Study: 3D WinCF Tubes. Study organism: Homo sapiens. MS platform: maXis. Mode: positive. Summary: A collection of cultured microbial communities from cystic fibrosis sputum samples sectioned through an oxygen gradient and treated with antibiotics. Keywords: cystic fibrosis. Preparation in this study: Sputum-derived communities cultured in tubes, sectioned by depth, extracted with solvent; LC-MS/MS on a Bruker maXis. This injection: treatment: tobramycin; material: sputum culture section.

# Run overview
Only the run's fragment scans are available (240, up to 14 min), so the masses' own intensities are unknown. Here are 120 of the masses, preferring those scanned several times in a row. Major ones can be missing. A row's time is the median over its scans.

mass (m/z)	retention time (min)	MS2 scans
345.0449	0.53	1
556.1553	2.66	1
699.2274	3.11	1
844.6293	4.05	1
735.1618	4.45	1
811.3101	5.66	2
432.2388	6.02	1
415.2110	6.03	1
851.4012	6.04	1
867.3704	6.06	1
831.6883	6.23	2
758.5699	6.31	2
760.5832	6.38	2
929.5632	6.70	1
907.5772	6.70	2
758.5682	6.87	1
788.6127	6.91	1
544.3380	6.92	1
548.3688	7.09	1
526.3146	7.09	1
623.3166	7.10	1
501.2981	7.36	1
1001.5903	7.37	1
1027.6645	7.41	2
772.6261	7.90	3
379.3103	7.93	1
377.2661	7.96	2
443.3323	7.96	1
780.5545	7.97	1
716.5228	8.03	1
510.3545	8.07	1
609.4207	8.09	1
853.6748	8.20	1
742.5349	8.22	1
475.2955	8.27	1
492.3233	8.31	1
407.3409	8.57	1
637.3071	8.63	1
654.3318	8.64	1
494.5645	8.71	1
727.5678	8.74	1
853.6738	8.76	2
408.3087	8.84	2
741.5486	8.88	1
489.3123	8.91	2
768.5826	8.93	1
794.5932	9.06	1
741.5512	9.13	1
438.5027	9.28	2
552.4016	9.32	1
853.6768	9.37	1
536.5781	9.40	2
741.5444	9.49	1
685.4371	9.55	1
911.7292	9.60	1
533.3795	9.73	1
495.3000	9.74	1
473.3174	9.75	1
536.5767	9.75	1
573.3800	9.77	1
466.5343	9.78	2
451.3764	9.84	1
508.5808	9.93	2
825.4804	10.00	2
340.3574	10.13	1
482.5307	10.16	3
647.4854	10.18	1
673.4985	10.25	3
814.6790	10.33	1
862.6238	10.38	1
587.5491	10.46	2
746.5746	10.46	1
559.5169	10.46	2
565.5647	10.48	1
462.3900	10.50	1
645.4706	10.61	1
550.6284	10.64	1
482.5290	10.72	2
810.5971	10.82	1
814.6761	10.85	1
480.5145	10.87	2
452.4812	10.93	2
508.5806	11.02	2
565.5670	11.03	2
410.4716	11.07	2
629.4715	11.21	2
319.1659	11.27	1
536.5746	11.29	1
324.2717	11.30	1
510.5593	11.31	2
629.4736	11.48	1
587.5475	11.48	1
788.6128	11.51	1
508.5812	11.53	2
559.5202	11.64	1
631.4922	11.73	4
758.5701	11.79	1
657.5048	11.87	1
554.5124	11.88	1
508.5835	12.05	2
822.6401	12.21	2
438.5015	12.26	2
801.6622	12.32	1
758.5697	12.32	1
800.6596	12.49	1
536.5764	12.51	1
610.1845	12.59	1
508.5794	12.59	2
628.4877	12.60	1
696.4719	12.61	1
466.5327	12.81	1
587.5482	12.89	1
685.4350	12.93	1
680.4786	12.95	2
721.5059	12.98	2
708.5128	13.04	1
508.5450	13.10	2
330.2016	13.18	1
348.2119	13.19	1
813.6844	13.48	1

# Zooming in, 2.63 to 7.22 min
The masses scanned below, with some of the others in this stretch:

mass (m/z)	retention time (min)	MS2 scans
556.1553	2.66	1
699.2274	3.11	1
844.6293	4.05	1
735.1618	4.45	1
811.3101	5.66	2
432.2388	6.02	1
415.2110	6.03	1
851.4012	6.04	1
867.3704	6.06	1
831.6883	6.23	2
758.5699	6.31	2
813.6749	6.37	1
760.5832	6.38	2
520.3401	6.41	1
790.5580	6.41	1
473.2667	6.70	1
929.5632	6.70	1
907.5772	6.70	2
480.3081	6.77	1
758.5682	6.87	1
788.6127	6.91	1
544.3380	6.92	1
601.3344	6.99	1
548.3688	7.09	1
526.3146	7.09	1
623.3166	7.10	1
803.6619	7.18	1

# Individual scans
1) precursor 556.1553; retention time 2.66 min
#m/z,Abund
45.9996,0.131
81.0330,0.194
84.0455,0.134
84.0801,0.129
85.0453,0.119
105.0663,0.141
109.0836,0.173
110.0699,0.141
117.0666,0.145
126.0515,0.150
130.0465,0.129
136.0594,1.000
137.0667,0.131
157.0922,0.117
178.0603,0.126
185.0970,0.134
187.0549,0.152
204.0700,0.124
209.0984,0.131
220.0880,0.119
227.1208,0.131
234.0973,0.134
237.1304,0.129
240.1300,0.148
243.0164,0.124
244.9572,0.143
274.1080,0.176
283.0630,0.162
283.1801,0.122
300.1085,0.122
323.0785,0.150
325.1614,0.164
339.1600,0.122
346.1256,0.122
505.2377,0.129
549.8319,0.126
Tentative composition C20H27N7O10P+. A better scan would help confirm this. Estimated probability 0.63.
Ranked candidates for C20H26N7O10P [M+H]+:
- Cc1cn(C2CC(OP(=O)(O)OCC3OC(n4cnc5c(N)ncnc54)CC3O)C(CO)O2)c(=O)[nH]c1=O: 0.21
- Cc1cn(C2CC(O)C(COP(=O)(O)OCC3OC(n4cnc5c(N)ncnc54)CC3O)O2)c(=O)[nH]c1=O: 0.04
- Cc1cn(C2CC(O)C(COP(=O)(O)OC3CC(n4cnc5c(N)ncnc54)OC3CO)O2)c(=O)[nH]c1=O: 0.03
- Cc1cn(C2CC(O)C(COP(=O)(O)OC3CC(n4cnc5cnc(N)nc54)OC3CO)O2)c(=O)[nH]c1=O: 0.03
- not listed: 0.69

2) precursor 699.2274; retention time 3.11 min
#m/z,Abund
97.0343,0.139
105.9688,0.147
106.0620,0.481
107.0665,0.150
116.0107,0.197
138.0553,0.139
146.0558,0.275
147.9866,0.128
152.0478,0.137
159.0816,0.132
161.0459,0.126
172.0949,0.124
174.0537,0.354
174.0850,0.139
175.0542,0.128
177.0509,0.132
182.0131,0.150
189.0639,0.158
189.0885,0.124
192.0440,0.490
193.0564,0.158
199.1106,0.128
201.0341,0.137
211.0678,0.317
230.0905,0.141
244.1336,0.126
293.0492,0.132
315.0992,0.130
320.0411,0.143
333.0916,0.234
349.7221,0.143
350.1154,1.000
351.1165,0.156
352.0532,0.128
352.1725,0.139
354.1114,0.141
Fragment formulas: 174.0537 C10H8NO2+, 146.0558 C4H8N3O3+. Tentative composition C32H39N6O8S2+. Estimated probability 0.73.

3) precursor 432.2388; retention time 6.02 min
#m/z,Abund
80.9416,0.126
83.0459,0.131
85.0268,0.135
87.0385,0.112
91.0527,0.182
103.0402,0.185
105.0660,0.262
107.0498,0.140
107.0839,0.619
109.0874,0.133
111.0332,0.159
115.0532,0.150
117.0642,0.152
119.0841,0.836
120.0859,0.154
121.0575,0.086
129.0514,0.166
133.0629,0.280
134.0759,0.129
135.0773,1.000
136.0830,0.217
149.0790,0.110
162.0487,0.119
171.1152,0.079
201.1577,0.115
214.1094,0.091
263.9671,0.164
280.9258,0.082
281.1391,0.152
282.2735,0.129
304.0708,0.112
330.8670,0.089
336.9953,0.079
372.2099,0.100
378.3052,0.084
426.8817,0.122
Tentative composition C24H34NO6+. This ion alone may not settle the call. Some main peaks are unassigned, so the spectrum may be mixed.

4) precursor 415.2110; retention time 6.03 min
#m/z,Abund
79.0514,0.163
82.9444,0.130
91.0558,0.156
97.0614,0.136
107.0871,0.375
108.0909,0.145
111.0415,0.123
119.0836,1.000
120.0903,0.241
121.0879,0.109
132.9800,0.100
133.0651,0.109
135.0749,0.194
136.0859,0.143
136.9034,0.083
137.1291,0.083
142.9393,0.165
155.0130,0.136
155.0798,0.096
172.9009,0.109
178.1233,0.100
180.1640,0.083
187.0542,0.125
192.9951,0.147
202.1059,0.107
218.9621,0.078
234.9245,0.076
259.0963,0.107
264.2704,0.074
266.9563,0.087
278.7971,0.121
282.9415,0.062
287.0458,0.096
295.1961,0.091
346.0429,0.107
Ion C22H32NaO6+, likely [M+Na]+ of C22H32O6; structure open. Estimated probability 0.81.
Ranked candidates for C22H32O6 [M+Na]+:
- CC(=O)OCC(=CC(=O)O)CCC1C(C=O)=CC(O)C2C(C)(C)CCCC12C: 0.22
- not listed: 0.78

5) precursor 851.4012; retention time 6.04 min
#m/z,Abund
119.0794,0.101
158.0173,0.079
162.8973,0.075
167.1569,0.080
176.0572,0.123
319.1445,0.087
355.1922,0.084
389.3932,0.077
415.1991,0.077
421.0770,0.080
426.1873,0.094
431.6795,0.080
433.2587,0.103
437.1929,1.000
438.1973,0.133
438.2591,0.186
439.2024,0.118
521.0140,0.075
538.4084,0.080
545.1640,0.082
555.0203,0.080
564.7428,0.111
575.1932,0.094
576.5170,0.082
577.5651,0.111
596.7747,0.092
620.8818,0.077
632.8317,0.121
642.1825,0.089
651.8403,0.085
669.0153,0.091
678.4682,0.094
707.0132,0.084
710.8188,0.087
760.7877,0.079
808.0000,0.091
Tentative composition C48H60NaO12+. A better scan would help confirm this. Estimated probability 0.77.

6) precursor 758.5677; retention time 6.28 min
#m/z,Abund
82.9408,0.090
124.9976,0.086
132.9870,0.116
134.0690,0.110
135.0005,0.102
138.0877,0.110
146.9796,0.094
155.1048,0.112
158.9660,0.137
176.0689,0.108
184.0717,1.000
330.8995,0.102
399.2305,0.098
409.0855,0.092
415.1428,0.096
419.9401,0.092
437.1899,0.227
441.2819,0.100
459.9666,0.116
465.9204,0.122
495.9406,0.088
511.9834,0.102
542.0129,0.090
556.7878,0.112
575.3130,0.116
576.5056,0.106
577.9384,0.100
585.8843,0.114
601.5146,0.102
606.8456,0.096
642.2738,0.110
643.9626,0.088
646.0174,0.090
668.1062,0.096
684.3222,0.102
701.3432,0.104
Assigned ions: 176.0689 C10H10NO2+, 155.1048 C9H15O2+. [M+H]+ of PC 34:2, C42H80NO8P.

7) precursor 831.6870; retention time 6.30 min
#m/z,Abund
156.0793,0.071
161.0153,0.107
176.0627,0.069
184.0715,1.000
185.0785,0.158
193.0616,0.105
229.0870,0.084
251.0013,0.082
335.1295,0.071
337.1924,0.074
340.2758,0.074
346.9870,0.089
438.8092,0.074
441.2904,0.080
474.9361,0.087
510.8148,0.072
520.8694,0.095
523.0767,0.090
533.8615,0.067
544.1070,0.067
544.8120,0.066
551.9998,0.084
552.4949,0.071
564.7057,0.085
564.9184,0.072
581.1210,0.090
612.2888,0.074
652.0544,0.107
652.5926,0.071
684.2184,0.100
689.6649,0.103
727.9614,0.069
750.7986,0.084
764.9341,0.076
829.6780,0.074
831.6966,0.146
Tentatively the lipid SM 42:0;O4 (C47H97N2O8P, [M+H-H2O]+). A better scan would help confirm this. Estimated probability 0.69.

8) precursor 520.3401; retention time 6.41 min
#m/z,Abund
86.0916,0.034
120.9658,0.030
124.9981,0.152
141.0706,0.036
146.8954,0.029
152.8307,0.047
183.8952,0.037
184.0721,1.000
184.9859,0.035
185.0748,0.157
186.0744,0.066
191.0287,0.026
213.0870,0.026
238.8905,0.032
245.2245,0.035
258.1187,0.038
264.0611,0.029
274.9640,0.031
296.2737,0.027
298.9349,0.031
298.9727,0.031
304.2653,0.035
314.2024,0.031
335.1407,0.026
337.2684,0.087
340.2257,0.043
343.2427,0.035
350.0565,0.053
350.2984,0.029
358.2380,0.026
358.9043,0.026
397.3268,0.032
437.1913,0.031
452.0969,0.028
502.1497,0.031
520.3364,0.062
Assigned ions: 340.2257 C15H35NO5P+, 124.9981 C2H6O4P+. Tentatively the lipid LPC 18:2 (C26H50NO7P, [M+H]+). Estimated probability 0.57.

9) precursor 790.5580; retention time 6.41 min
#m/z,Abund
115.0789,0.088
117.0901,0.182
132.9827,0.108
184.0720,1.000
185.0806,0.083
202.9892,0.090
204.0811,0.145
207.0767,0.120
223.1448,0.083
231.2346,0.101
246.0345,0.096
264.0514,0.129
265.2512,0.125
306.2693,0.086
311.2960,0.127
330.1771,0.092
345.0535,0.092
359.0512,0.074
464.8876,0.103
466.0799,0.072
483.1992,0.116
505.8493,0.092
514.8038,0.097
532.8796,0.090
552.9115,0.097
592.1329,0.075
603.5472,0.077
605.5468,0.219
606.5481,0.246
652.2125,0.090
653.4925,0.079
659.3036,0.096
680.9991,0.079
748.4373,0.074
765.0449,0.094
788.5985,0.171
Tentatively the lipid PS 36:1 (C42H80NO10P, [M+H]+). Estimated probability 0.57.

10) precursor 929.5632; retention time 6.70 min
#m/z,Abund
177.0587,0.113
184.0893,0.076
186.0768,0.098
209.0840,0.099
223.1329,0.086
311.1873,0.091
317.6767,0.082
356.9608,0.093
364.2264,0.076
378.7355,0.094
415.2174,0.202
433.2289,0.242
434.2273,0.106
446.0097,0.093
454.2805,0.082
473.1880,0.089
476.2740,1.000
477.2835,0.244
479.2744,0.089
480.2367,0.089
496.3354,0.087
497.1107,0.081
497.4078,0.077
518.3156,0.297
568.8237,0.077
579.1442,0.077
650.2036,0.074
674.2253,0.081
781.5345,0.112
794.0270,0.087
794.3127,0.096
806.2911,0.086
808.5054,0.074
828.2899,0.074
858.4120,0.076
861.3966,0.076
Tentative composition C42H88N2NaO14P2+. This ion alone may not settle the call. Estimated probability 0.76.

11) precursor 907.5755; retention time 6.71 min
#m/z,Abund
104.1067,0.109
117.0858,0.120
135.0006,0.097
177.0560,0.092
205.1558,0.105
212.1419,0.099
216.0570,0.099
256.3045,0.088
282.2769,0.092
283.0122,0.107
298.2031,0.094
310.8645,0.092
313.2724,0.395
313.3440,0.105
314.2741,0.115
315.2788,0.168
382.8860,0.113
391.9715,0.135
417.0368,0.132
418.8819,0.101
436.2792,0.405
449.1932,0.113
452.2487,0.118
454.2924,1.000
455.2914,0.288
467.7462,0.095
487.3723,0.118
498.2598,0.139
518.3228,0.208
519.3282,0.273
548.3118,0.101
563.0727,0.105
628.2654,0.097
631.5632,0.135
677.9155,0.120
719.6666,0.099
Tentative composition C42H89N2O14P2+. A better scan would help confirm this. Estimated probability 0.80.

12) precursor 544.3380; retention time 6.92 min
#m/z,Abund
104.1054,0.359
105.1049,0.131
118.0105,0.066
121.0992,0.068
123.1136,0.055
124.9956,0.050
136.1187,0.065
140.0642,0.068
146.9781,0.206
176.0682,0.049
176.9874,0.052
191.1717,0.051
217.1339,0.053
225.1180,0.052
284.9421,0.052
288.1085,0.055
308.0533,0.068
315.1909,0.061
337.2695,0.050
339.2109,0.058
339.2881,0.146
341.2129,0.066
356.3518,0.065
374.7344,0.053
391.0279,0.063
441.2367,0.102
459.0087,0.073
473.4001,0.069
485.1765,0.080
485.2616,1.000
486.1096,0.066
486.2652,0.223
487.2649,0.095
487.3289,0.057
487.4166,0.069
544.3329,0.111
Mass differences fit C3H9N to 485.2616. Peaks explained: 485.2616 C25H42O7P+, 441.2367 C23H38O6P+, 339.2881 C21H39O3+, 104.1054 C5H14NO+. Tentatively the lipid LPC 20:4 (C28H50NO7P, [M+H]+). Estimated probability 0.57.

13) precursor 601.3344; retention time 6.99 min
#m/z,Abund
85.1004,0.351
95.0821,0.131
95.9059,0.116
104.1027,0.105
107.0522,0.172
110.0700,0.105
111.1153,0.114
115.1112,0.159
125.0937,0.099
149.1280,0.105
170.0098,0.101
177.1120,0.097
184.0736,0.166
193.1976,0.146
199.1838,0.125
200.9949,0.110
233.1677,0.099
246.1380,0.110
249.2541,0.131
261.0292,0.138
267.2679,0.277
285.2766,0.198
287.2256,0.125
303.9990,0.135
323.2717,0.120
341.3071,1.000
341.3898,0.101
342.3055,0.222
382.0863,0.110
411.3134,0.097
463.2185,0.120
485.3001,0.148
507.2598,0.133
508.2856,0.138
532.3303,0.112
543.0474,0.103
Tentative composition C27H54O12P+.

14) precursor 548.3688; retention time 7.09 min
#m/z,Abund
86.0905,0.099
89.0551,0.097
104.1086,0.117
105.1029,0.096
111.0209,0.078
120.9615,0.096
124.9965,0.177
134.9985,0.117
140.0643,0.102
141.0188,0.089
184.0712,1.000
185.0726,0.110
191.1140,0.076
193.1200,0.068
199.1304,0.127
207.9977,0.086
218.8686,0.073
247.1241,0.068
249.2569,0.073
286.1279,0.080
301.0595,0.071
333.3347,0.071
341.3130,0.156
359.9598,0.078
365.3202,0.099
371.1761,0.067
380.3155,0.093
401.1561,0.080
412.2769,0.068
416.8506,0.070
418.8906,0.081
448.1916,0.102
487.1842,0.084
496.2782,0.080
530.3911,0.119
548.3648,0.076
Tentatively the lipid LPC 20:2 (C28H54NO7P, [M+H]+). Estimated probability 0.57.

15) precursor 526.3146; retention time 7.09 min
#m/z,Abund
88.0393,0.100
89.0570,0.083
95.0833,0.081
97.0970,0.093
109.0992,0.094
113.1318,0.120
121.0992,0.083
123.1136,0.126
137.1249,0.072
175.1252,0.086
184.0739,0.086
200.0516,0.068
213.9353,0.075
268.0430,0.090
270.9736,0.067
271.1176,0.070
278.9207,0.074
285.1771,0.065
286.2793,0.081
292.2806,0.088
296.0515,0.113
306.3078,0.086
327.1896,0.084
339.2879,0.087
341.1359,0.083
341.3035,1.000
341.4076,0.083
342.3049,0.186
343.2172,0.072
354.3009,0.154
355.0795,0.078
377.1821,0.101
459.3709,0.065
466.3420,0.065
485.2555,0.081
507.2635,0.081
Likely the lipid LPS 18:0 (C24H48NO9P, [M+H]+). Estimated probability 0.74.

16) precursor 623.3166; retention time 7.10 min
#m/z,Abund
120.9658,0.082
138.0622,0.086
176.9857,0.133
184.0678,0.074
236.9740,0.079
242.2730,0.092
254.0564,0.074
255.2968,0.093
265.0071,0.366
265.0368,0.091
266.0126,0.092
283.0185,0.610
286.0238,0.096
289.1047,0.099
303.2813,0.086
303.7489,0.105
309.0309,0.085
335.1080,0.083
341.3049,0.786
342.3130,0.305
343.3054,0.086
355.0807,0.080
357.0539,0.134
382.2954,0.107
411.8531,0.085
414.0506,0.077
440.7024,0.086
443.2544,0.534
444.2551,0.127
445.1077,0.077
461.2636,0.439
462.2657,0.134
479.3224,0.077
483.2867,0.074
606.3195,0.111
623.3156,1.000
Mass differences fit C6H10O5 to 461.2636, C6H12O6 to 443.2544. Assigned ions: 443.2544 C21H41NaO6P+, 341.3049 C21H41O3+, 265.0071 C6H11NaO8P+. Tentatively the lipid LPI 18:0 (C27H53O12P, [M+Na]+). Estimated probability 0.54.

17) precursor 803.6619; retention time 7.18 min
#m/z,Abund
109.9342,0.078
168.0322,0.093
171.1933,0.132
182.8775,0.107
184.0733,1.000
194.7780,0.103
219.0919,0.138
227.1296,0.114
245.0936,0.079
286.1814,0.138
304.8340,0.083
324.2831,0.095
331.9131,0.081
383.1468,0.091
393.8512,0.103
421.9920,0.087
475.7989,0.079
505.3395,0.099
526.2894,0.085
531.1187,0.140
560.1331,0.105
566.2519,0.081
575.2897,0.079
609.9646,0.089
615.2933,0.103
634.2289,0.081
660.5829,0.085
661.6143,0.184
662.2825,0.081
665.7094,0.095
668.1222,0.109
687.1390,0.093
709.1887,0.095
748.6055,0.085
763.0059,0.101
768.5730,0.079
Tentative composition C45H92N2O7P+.

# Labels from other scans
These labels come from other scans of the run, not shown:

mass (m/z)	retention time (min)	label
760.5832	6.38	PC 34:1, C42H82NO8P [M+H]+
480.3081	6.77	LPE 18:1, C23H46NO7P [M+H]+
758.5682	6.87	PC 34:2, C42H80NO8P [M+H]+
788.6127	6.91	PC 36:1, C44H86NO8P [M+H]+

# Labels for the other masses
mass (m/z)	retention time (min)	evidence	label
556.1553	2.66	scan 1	tentatively C20H27N7O10P+
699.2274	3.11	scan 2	tentatively C32H39N6O8S2+
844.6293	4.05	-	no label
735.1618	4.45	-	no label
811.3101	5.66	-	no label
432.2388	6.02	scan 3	tentatively C24H34NO6+ (the spectrum may be mixed)
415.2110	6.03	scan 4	probably C22H32O6 [M+Na]+
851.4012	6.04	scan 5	tentatively C48H60NaO12+
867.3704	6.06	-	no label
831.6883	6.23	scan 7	tentatively SM 42:0;O4, C47H97N2O8P [M+H-H2O]+
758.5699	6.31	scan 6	likely PC 34:2, C42H80NO8P [M+H]+
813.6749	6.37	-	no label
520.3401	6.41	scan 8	tentatively LPC 18:2, C26H50NO7P [M+H]+
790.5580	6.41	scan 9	tentatively PS 36:1, C42H80NO10P [M+H]+
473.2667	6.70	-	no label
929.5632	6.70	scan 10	tentatively C42H88N2NaO14P2+
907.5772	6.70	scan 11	tentatively C42H89N2O14P2+
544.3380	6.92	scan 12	tentatively LPC 20:4, C28H50NO7P [M+H]+
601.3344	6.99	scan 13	tentatively C27H54O12P+
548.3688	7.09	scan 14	tentatively LPC 20:2, C28H54NO7P [M+H]+
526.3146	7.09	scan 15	likely LPS 18:0, C24H48NO9P [M+H]+
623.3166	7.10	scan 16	tentatively LPI 18:0, C27H53O12P [M+Na]+
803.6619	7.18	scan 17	tentatively C45H92N2O7P+